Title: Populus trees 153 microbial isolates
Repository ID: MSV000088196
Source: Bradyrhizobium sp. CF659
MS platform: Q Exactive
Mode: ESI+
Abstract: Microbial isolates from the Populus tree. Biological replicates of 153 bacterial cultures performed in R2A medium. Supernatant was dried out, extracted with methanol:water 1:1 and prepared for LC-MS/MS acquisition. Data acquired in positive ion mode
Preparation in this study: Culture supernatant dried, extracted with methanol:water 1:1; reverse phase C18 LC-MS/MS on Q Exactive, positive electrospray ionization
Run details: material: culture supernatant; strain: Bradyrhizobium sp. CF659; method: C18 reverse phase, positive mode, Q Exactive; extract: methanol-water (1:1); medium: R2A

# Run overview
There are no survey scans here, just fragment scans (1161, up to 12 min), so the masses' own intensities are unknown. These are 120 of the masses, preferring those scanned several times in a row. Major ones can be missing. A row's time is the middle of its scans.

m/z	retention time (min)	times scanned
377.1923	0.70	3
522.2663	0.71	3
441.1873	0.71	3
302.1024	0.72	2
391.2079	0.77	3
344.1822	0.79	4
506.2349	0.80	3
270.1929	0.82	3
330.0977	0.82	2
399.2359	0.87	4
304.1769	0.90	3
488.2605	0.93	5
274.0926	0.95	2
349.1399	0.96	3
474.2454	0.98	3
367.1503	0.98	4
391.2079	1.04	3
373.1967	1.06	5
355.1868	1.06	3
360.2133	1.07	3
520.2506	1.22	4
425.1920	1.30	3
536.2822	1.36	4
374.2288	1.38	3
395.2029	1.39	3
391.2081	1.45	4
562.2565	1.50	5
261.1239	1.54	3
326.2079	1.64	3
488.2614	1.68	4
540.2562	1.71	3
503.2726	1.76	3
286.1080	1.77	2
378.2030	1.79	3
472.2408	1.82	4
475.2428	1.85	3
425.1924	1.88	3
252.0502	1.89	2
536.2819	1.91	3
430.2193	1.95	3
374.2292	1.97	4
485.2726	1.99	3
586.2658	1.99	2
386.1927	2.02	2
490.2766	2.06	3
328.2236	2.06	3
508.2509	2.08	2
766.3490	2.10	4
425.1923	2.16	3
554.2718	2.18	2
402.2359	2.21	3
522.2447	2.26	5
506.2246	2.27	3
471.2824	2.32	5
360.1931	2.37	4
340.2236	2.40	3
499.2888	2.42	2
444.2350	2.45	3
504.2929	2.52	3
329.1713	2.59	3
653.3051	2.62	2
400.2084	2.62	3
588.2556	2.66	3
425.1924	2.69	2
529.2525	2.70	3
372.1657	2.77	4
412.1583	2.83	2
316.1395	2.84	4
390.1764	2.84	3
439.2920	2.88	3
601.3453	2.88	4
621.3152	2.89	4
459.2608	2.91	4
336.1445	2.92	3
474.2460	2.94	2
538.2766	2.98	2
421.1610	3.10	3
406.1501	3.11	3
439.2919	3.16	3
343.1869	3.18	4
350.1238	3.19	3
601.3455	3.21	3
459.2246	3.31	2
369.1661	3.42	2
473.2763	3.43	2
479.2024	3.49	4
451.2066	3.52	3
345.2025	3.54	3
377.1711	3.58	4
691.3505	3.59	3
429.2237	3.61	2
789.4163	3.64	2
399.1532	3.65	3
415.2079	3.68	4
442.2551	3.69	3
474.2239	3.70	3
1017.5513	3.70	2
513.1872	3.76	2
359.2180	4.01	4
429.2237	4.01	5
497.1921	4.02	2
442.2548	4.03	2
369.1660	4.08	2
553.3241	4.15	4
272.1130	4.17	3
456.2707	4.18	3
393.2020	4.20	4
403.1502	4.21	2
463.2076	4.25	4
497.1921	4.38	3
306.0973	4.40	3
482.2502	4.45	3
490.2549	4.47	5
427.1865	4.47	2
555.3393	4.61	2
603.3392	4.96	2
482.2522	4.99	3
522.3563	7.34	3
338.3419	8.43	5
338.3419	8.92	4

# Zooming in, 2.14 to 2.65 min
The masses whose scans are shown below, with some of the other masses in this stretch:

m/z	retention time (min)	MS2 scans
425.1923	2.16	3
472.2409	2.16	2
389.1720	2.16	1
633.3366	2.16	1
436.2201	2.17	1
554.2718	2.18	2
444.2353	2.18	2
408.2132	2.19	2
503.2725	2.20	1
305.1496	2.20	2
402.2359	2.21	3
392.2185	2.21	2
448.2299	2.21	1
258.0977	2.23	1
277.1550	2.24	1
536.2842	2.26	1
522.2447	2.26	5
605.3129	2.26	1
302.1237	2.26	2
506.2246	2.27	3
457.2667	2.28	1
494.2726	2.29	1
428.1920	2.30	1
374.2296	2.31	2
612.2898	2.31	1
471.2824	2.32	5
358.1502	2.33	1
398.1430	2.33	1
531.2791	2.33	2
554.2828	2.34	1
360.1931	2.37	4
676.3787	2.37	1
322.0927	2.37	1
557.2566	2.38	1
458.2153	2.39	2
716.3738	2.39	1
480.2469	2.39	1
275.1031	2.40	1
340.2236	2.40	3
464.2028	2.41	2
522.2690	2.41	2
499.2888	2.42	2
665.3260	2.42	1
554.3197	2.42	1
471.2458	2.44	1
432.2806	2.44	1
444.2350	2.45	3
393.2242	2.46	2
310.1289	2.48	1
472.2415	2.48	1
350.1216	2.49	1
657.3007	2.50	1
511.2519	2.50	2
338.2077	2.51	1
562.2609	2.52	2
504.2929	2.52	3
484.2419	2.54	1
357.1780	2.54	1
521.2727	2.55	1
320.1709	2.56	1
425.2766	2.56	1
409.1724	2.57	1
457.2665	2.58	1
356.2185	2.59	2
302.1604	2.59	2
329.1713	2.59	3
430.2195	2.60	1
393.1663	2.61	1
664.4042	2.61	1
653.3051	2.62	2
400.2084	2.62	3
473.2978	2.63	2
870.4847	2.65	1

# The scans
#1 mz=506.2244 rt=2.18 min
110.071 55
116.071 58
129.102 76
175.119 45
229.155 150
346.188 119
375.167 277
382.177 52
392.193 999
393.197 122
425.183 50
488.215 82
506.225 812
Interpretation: Ion formula probably C23H32N5O8+. A better scan would help confirm this.
Assigned peaks:
- 110.071 = C5H8N3+
- 116.071 = C5H10NO2+
- 175.119 = C6H15N4O2+
- 229.155 = C11H21N2O3+
- 375.167 = C18H23N4O5+
- 382.177 = C21H24N3O4+
- 392.193 = C18H26N5O5+
- 425.183 = C22H25N4O5+
- 488.215 = C23H30N5O7+
- 506.225 = C23H32N5O8+ (precursor)

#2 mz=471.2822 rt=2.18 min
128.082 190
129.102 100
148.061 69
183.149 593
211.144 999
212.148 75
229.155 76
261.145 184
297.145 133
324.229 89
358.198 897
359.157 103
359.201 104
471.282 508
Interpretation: C22H39N4O7+; most likely C22H38N4O7 as [M+H]+. No structure assigned.
Assigned peaks:
- 128.082 = C5H10N3O+
- 148.061 = C5H10NO4+
- 183.149 = C10H19N2O+
- 211.144 = C11H19N2O2+
- 229.155 = C11H21N2O3+
- 261.145 = C11H21N2O5+
- 297.145 = C14H21N2O5+
- 324.229 = C17H30N3O3+
- 358.198 = C16H28N3O6+
- 359.157 = C14H23N4O7+
- 471.282 = C22H39N4O7+ (precursor)

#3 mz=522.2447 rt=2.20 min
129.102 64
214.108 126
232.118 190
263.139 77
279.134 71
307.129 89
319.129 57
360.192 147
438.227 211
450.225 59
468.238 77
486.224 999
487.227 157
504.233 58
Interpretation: C25H36N3O9+; most likely C25H35N3O9 as [M+H]+. No structure assigned.
Assigned peaks:
- 214.108 = C10H16NO4+
- 232.118 = C10H18NO5+
- 263.139 = C14H19N2O3+
- 279.134 = C14H19N2O4+
- 307.129 = C15H19N2O5+
- 319.129 = C16H19N2O5+
- 360.192 = C19H26N3O4+
- 438.227 = C23H34O8+•
- 450.225 = C22H32N3O7+
- 486.224 = C25H32N3O7+
- 504.233 = C25H34N3O8+

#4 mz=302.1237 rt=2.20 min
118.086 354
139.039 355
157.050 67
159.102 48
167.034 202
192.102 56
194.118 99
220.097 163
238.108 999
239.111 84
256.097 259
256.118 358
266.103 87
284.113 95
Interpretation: C13H20NO7+; most likely C13H19NO7 as [M+H]+. No structure assigned.
Assigned peaks:
- 118.086 = C5H12NO2+
- 139.039 = C7H7O3+
- 157.050 = C7H9O4+
- 159.102 = C8H15O3+
- 167.034 = C8H7O4+
- 192.102 = C11H14NO2+
- 194.118 = C11H16NO2+
- 220.097 = C12H14NO3+
- 238.108 = C12H16NO4+
- 256.118 = C12H18NO5+
- 266.103 = C13H16NO5+
- 284.113 = C13H18NO6+

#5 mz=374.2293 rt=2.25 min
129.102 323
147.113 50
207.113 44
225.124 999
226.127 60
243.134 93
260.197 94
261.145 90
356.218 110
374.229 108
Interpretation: C17H32N3O6+; most likely C17H31N3O6 as [M+H]+. No structure assigned.
Assigned peaks:
- 147.113 = C6H15N2O2+
- 225.124 = C11H17N2O3+
- 243.134 = C11H19N2O4+
- 260.197 = C12H26N3O3+
- 261.145 = C11H21N2O5+
- 356.218 = C17H30N3O5+
- 374.229 = C17H32N3O6+ (precursor)

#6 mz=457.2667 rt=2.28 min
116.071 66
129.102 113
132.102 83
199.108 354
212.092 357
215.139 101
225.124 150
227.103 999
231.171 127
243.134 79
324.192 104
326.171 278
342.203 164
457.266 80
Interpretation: C21H37N4O7+; most likely C21H36N4O7 as [M+H]+. No structure assigned.
Assigned peaks:
- 116.071 = C5H10NO2+
- 132.102 = C6H14NO2+
- 199.108 = C9H15N2O3+
- 212.092 = C10H14NO4+
- 215.139 = C10H19N2O3+
- 225.124 = C11H17N2O3+
- 227.103 = C10H15N2O4+
- 231.171 = C11H23N2O3+
- 243.134 = C11H19N2O4+
- 324.192 = C16H26N3O4+
- 326.171 = C15H24N3O5+
- 342.203 = C16H28N3O5+
- 457.266 = C21H37N4O7+ (precursor)

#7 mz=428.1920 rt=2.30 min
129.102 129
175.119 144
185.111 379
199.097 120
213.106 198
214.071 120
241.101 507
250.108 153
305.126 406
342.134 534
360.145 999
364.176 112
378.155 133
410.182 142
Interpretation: Neutral losses: H2O to 410.182, CH2O2 + H2O to 364.176.

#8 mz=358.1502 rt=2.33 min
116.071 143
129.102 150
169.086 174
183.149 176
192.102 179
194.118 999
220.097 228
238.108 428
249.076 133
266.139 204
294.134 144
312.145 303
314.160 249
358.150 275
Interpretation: Ion formula C16H24NO8+; adduct and structure open.
Assigned peaks:
- 116.071 = C5H10NO2+
- 169.086 = C9H13O3+
- 192.102 = C11H14NO2+
- 194.118 = C11H16NO2+
- 220.097 = C12H14NO3+
- 238.108 = C12H16NO4+
- 249.076 = C13H13O5+
- 266.139 = C14H20NO4+
- 294.134 = C15H20NO5+
- 312.145 = C15H22NO6+
- 314.160 = C15H24NO6+
- 358.150 = C16H24NO8+ (precursor)

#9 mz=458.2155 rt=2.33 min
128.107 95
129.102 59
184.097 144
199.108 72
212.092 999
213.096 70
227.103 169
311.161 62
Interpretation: C20H32N3O9+; most likely C20H31N3O9 as [M+H]+. No structure assigned.
Assigned peaks:
- 128.107 = C7H14NO+
- 184.097 = C9H14NO3+
- 199.108 = C9H15N2O3+
- 212.092 = C10H14NO4+
- 227.103 = C10H15N2O4+
- 311.161 = C15H23N2O5+

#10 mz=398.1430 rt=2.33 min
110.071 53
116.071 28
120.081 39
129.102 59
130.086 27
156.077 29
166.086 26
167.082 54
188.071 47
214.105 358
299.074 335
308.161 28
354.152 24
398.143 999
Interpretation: Ion formula probably C18H24NO9+. A better scan would help confirm this.

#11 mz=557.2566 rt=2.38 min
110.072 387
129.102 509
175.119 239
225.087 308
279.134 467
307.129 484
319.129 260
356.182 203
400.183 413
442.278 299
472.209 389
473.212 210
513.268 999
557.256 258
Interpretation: Neutral losses: CO2 to 513.268. Low-mass fragments fit 110.072 C5H8N3+. Possible markers: 110.072 (histidine immonium). Candidate ion formulas, none certain: C23H37N6O10+, score 0.08.

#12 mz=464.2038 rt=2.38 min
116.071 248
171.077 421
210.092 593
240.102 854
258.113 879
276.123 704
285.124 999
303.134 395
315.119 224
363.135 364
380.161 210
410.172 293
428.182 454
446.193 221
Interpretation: C22H30N3O8+; most likely C22H29N3O8 as [M+H]+. No structure assigned.
Assigned peaks:
- 116.071 = C5H10NO2+
- 171.077 = C7H11N2O3+
- 210.092 = C14H12NO+
- 240.102 = C15H14NO2+
- 258.113 = C15H16NO3+
- 276.123 = C15H18NO4+
- 285.124 = C16H17N2O3+
- 303.134 = C16H19N2O4+
- 315.119 = C13H19N2O7+
- 363.135 = C21H19N2O4+
- 380.161 = C21H22N3O4+
- 410.172 = C22H24N3O5+
- 428.182 = C22H26N3O6+
- 446.193 = C22H28N3O7+

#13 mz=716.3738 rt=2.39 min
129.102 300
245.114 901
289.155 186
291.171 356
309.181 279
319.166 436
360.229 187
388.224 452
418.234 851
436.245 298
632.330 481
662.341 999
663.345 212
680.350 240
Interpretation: Neutral losses: 3 H2O to 662.341.

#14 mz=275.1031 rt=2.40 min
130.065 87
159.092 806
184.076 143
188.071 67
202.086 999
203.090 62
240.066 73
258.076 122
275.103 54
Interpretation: C14H15N2O4+; most likely C14H14N2O4 as [M+H]+. No structure assigned.
Possible structures for C14H14N2O4 [M+H]+ (probability):
- 0.31 CC1(C(=O)O)NC(C(=O)O)Cc2c1[nH]c1ccccc21
- 0.09 O=C(O)CC1NC(C(=O)O)Cc2c1[nH]c1ccccc21 (in silico)
- 0.03 3-(1H-indol-3-yl)-2-(2-oxopropanoylamino)propanoic acid, CC(=O)C(=O)NC(Cc1c[nH]c2ccccc12)C(=O)O (in silico)
- 0.57 not listed
Assigned peaks:
- 130.065 = C9H8N+
- 159.092 = C10H11N2+
- 184.076 = C12H10NO+
- 188.071 = C11H10NO2+
- 202.086 = C12H12NO2+
- 240.066 = C14H10NO3+
- 258.076 = C14H12NO4+
- 275.103 = C14H15N2O4+ (precursor)

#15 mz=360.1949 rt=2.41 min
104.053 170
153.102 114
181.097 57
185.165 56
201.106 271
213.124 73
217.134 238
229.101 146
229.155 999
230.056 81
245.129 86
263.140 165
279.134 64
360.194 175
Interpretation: C16H30N3O4S+; most likely C16H29N3O4S as [M+H]+. No structure assigned.
Possible structures for C16H29N3O4S [M+H]+ (probability):
- 0.26 Met-Pro-Ile, CCC(C)C(NC(=O)C1CCCN1C(=O)C(N)CCSC)C(=O)O
- 0.21 Met-Pro-Leu, CSCCC(N)C(=O)N1CCCC1C(=O)NC(CC(C)C)C(=O)O
- 0.53 not listed
Assigned peaks:
- 104.053 = C4H10NS+
- 153.102 = C8H13N2O+
- 181.097 = C9H13N2O2+
- 185.165 = C10H21N2O+
- 201.106 = C9H17N2OS+
- 213.124 = C10H17N2O3+
- 217.134 = C13H17N2O+
- 229.101 = C10H17N2O2S+
- 229.155 = C11H21N2O3+
- 245.129 = C14H17N2O2+
- 263.140 = C14H19N2O3+
- 360.194 = C16H30N3O4S+ (precursor)

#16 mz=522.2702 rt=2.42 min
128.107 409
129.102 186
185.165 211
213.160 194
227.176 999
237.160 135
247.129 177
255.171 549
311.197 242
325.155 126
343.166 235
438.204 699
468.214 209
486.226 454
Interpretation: Low-mass fragments fit 128.107 C7H14NO+.

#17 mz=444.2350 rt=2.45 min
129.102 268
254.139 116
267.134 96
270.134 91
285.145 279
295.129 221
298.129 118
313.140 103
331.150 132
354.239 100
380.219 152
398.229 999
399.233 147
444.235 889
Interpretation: C20H34N3O8+; most likely C20H33N3O8 as [M+H]+. No structure assigned.
Assigned peaks:
- 254.139 = C13H20NO4+
- 267.134 = C13H19N2O4+
- 270.134 = C13H20NO5+
- 285.145 = C13H21N2O5+
- 295.129 = C14H19N2O5+
- 298.129 = C14H20NO6+
- 313.140 = C14H21N2O6+
- 331.150 = C14H23N2O7+
- 354.239 = C18H32N3O4+
- 380.219 = C19H30N3O5+
- 398.229 = C19H32N3O6+
- 444.235 = C20H34N3O8+ (precursor)

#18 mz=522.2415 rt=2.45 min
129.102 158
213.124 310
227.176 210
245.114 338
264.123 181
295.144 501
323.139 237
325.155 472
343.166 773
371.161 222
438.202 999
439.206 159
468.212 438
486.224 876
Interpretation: Not annotated.

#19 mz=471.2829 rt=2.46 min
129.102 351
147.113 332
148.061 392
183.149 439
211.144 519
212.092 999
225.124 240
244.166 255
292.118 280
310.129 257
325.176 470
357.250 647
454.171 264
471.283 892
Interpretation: Ion formula probably C22H39N4O7+.
Assigned peaks:
- 147.113 = C6H15N2O2+
- 148.061 = C5H10NO4+
- 183.149 = C10H19N2O+
- 211.144 = C11H19N2O2+
- 212.092 = C10H14NO4+
- 225.124 = C11H17N2O3+
- 244.166 = C11H22N3O3+
- 310.129 = C15H20NO6+
- 325.176 = C16H25N2O5+
- 357.250 = C17H33N4O4+
- 471.283 = C22H39N4O7+ (precursor)

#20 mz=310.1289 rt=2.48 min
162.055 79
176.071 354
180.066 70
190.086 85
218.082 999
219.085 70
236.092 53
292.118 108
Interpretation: Ion formula C15H20NO6+; adduct and structure open.
Assigned peaks:
- 162.055 = C9H8NO2+
- 176.071 = C10H10NO2+
- 180.066 = C9H10NO3+
- 190.086 = C11H12NO2+
- 218.082 = C12H12NO3+
- 236.092 = C12H14NO4+
- 292.118 = C15H18NO5+

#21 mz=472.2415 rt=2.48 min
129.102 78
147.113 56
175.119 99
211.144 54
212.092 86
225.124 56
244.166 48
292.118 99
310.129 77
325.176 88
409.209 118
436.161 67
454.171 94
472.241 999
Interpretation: Ion formula probably C20H34N5O8+. A better scan would help confirm this.
Assigned peaks:
- 147.113 = C6H15N2O2+
- 175.119 = C6H15N4O2+
- 211.144 = C11H19N2O2+
- 212.092 = C10H14NO4+
- 225.124 = C11H17N2O3+
- 244.166 = C11H22N3O3+
- 292.118 = C15H18NO5+
- 310.129 = C15H20NO6+
- 325.176 = C16H25N2O5+
- 409.209 = C19H29N4O6+
- 472.241 = C20H34N5O8+ (precursor)

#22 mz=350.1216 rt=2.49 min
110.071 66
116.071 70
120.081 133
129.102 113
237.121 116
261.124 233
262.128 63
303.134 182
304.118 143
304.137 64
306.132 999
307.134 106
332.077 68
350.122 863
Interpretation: Ion formula probably C15H21NNaO7+. Another ion of the same compound would help confirm this.
Assigned peaks:
- 116.071 = C5H10NO2+
- 306.132 = C14H21NNaO5+
- 350.122 = C15H21NNaO7+ (precursor)

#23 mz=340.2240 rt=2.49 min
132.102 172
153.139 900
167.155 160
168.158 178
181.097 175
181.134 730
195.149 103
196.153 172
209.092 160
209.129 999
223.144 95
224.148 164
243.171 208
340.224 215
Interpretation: C17H30N3O4+; most likely C17H29N3O4 as [M+H]+. No structure assigned.
Assigned peaks:
- 132.102 = C6H14NO2+
- 153.139 = C9H17N2+
- 167.155 = C10H19N2+
- 181.097 = C9H13N2O2+
- 181.134 = C10H17N2O+
- 195.149 = C11H19N2O+
- 209.092 = C10H13N2O3+
- 209.129 = C11H17N2O2+
- 223.144 = C12H19N2O2+
- 243.171 = C12H23N2O3+
- 340.224 = C17H30N3O4+ (precursor)

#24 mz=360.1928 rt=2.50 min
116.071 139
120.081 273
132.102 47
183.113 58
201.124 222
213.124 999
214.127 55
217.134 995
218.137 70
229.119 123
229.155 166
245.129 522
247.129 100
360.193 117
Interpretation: Likely Phe-Pro-Pro, NC(Cc1ccccc1)C(=O)N1CCCC1C(=O)N1CCCC1C(=O)O or a close isomer (C19H25N3O4, [M+H]+).
Assigned peaks:
- 116.071 = C5H10NO2+
- 132.102 = C6H14NO2+
- 183.113 = C9H15N2O2+
- 201.124 = C9H17N2O3+
- 213.124 = C10H17N2O3+
- 217.134 = C13H17N2O+
- 229.119 = C10H17N2O4+
- 229.155 = C11H21N2O3+
- 245.129 = C14H17N2O2+
- 360.193 = C19H26N3O4+ (precursor)

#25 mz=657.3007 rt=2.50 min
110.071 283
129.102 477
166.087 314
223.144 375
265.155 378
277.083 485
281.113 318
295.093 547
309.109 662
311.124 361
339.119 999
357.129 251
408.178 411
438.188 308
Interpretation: Low-mass fragments fit 110.071 C5H8N3+. Possible markers: 110.071 (histidine immonium).

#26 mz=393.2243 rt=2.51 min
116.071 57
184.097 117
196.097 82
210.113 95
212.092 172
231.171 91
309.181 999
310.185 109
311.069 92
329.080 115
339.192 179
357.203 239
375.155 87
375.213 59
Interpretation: Ion formula probably C17H33N2O8+.
Assigned peaks:
- 116.071 = C5H10NO2+
- 184.097 = C9H14NO3+
- 196.097 = C10H14NO3+
- 210.113 = C11H16NO3+
- 212.092 = C10H14NO4+
- 231.171 = C11H23N2O3+
- 309.181 = C16H25N2O4+
- 339.192 = C17H27N2O5+
- 357.203 = C17H29N2O6+
- 375.213 = C17H31N2O7+

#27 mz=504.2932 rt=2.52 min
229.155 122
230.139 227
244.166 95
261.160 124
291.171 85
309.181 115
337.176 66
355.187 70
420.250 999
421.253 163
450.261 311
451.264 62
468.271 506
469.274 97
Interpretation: Neutral losses: 2 H2O to 468.271, 3 H2O to 450.261. Candidate ion formulas, none certain: C23H42N3O9+, score 0.13.

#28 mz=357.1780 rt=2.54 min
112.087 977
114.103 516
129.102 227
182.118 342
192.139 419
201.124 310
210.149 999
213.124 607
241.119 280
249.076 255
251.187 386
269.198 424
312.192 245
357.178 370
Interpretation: Low-mass fragments fit 114.103 C5H12N3+, 112.087 C5H10N3+.

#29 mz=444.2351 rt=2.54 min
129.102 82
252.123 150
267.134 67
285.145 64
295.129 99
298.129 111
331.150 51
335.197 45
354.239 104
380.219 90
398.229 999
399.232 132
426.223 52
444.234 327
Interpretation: C20H34N3O8+; most likely C20H33N3O8 as [M+H]+. No structure assigned.
Assigned peaks:
- 252.123 = C13H18NO4+
- 267.134 = C13H19N2O4+
- 285.145 = C13H21N2O5+
- 295.129 = C14H19N2O5+
- 298.129 = C14H20NO6+
- 331.150 = C14H23N2O7+
- 335.197 = C18H27N2O4+
- 354.239 = C18H32N3O4+
- 380.219 = C19H30N3O5+
- 398.229 = C19H32N3O6+
- 426.223 = C20H32N3O7+
- 444.234 = C20H34N3O8+ (precursor)

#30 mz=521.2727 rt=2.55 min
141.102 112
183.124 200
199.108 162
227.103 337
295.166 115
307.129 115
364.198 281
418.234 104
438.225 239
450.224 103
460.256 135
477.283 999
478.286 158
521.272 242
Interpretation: Ion formula probably C24H37N6O7+.
Assigned peaks:
- 141.102 = C7H13N2O+
- 183.124 = C8H15N4O+
- 199.108 = C9H15N2O3+
- 227.103 = C10H15N2O4+
- 307.129 = C15H19N2O5+
- 364.198 = C17H26N5O4+
- 418.234 = C22H32N3O5+
- 438.225 = C21H32N3O7+
- 450.224 = C22H32N3O7+
- 460.256 = C23H34N5O5+
- 477.283 = C23H37N6O5+
- 521.272 = C24H37N6O7+ (precursor)

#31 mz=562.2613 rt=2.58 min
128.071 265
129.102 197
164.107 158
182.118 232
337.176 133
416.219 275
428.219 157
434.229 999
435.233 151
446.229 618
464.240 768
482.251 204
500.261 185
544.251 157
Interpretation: Neutral losses: H2O to 544.251. Candidate ion formulas, none certain: C24H40N3O12+, score 0.76. The first would be C24H39N3O12 as [M+H]+. If C24H40N3O12+: peaks explained: 544.251 C24H38N3O11+, 500.261 C23H38N3O9+, 482.251 C23H36N3O8+, 464.240 C23H34N3O7+, 446.229 C23H32N3O6+, 434.229 C22H32N3O6+, 428.219 C23H30N3O5+, 416.219 C22H30N3O5+, 337.176 C17H25N2O5+, 182.118 C10H16NO2+, 164.107 C10H14NO+, 128.071 C6H10NO2+.

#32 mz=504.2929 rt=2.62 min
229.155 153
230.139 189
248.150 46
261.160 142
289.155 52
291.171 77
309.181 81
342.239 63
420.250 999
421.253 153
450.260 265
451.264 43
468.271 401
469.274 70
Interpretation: Ion formula probably C23H42N3O9+.
Assigned peaks:
- 229.155 = C11H21N2O3+
- 230.139 = C11H20NO4+
- 248.150 = C11H22NO5+
- 261.160 = C15H21N2O2+
- 309.181 = C16H25N2O4+
- 342.239 = C17H32N3O4+
- 420.250 = C22H34N3O5+
- 450.260 = C23H36N3O6+
- 468.271 = C23H38N3O7+

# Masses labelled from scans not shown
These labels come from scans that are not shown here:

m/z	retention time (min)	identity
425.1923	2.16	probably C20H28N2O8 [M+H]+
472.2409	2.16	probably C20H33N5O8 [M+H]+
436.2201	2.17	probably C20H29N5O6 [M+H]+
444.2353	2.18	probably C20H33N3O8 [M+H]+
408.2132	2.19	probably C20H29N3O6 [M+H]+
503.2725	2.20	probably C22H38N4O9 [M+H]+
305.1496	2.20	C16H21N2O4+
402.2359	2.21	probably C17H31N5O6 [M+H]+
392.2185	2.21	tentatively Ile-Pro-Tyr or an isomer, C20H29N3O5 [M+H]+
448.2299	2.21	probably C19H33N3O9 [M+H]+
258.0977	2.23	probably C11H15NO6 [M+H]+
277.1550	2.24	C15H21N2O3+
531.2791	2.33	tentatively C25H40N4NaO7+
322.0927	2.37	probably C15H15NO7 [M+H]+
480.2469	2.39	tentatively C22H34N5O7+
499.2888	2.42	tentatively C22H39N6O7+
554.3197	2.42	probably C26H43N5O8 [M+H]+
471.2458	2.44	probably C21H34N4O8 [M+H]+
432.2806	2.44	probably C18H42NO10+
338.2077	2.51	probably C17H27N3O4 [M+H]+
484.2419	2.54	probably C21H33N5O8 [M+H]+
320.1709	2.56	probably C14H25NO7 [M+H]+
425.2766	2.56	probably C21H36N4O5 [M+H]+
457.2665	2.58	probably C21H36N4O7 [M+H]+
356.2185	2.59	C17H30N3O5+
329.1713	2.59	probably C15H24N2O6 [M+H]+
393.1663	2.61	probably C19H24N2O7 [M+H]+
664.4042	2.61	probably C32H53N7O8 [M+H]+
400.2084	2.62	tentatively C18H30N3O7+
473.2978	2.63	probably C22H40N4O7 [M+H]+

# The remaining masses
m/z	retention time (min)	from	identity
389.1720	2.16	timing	probably [M+H-2H2O]+ of the molecule that gives 425.1923 (C20H28N2O8)
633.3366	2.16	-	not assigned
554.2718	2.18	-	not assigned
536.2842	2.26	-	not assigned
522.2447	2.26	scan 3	probably C25H35N3O9 [M+H]+
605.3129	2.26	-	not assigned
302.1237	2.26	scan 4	probably C13H19NO7 [M+H]+
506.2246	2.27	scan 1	tentatively C23H32N5O8+
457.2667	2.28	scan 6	probably C21H36N4O7 [M+H]+
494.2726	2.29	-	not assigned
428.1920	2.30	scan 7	not assigned
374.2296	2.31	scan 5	probably C17H31N3O6 [M+H]+
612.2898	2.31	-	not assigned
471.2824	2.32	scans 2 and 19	probably C22H38N4O7 [M+H]+
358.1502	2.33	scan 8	C16H24NO8+
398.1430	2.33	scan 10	tentatively C18H24NO9+
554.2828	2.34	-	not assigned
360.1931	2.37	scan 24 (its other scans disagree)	likely Phe-Pro-Pro or an isomer, C19H25N3O4 [M+H]+
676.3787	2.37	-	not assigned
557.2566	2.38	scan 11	not assigned
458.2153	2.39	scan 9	probably C20H31N3O9 [M+H]+
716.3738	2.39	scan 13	not assigned
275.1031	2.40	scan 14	probably C14H14N2O4 [M+H]+
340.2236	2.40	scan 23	probably C17H29N3O4 [M+H]+
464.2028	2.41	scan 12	probably C22H29N3O8 [M+H]+
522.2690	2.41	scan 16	not assigned
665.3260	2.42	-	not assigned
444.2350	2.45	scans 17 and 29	probably C20H33N3O8 [M+H]+
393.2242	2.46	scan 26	tentatively C17H33N2O8+
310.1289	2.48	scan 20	C15H20NO6+
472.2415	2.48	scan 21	tentatively C20H34N5O8+
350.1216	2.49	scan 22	tentatively C15H21NNaO7+
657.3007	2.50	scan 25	not assigned
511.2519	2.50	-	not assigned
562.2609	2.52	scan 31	not assigned
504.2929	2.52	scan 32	tentatively C23H42N3O9+
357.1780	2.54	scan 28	not assigned
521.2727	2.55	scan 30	tentatively C24H37N6O7+
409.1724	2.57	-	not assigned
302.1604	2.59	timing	probably [M+H-H2O]+ of the molecule that gives 320.1709 (C14H25NO7)
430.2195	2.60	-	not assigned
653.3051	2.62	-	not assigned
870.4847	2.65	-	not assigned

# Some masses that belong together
- At 2.16 min, 2 masses probably come from one molecule, C20H28N2O8: 425.1923 [M+H]+ and 389.1720 [M+H-2H2O]+.
- At 2.56 min, 2 masses probably come from one molecule, C14H25NO7: 320.1709 [M+H]+ and 302.1604 [M+H-H2O]+.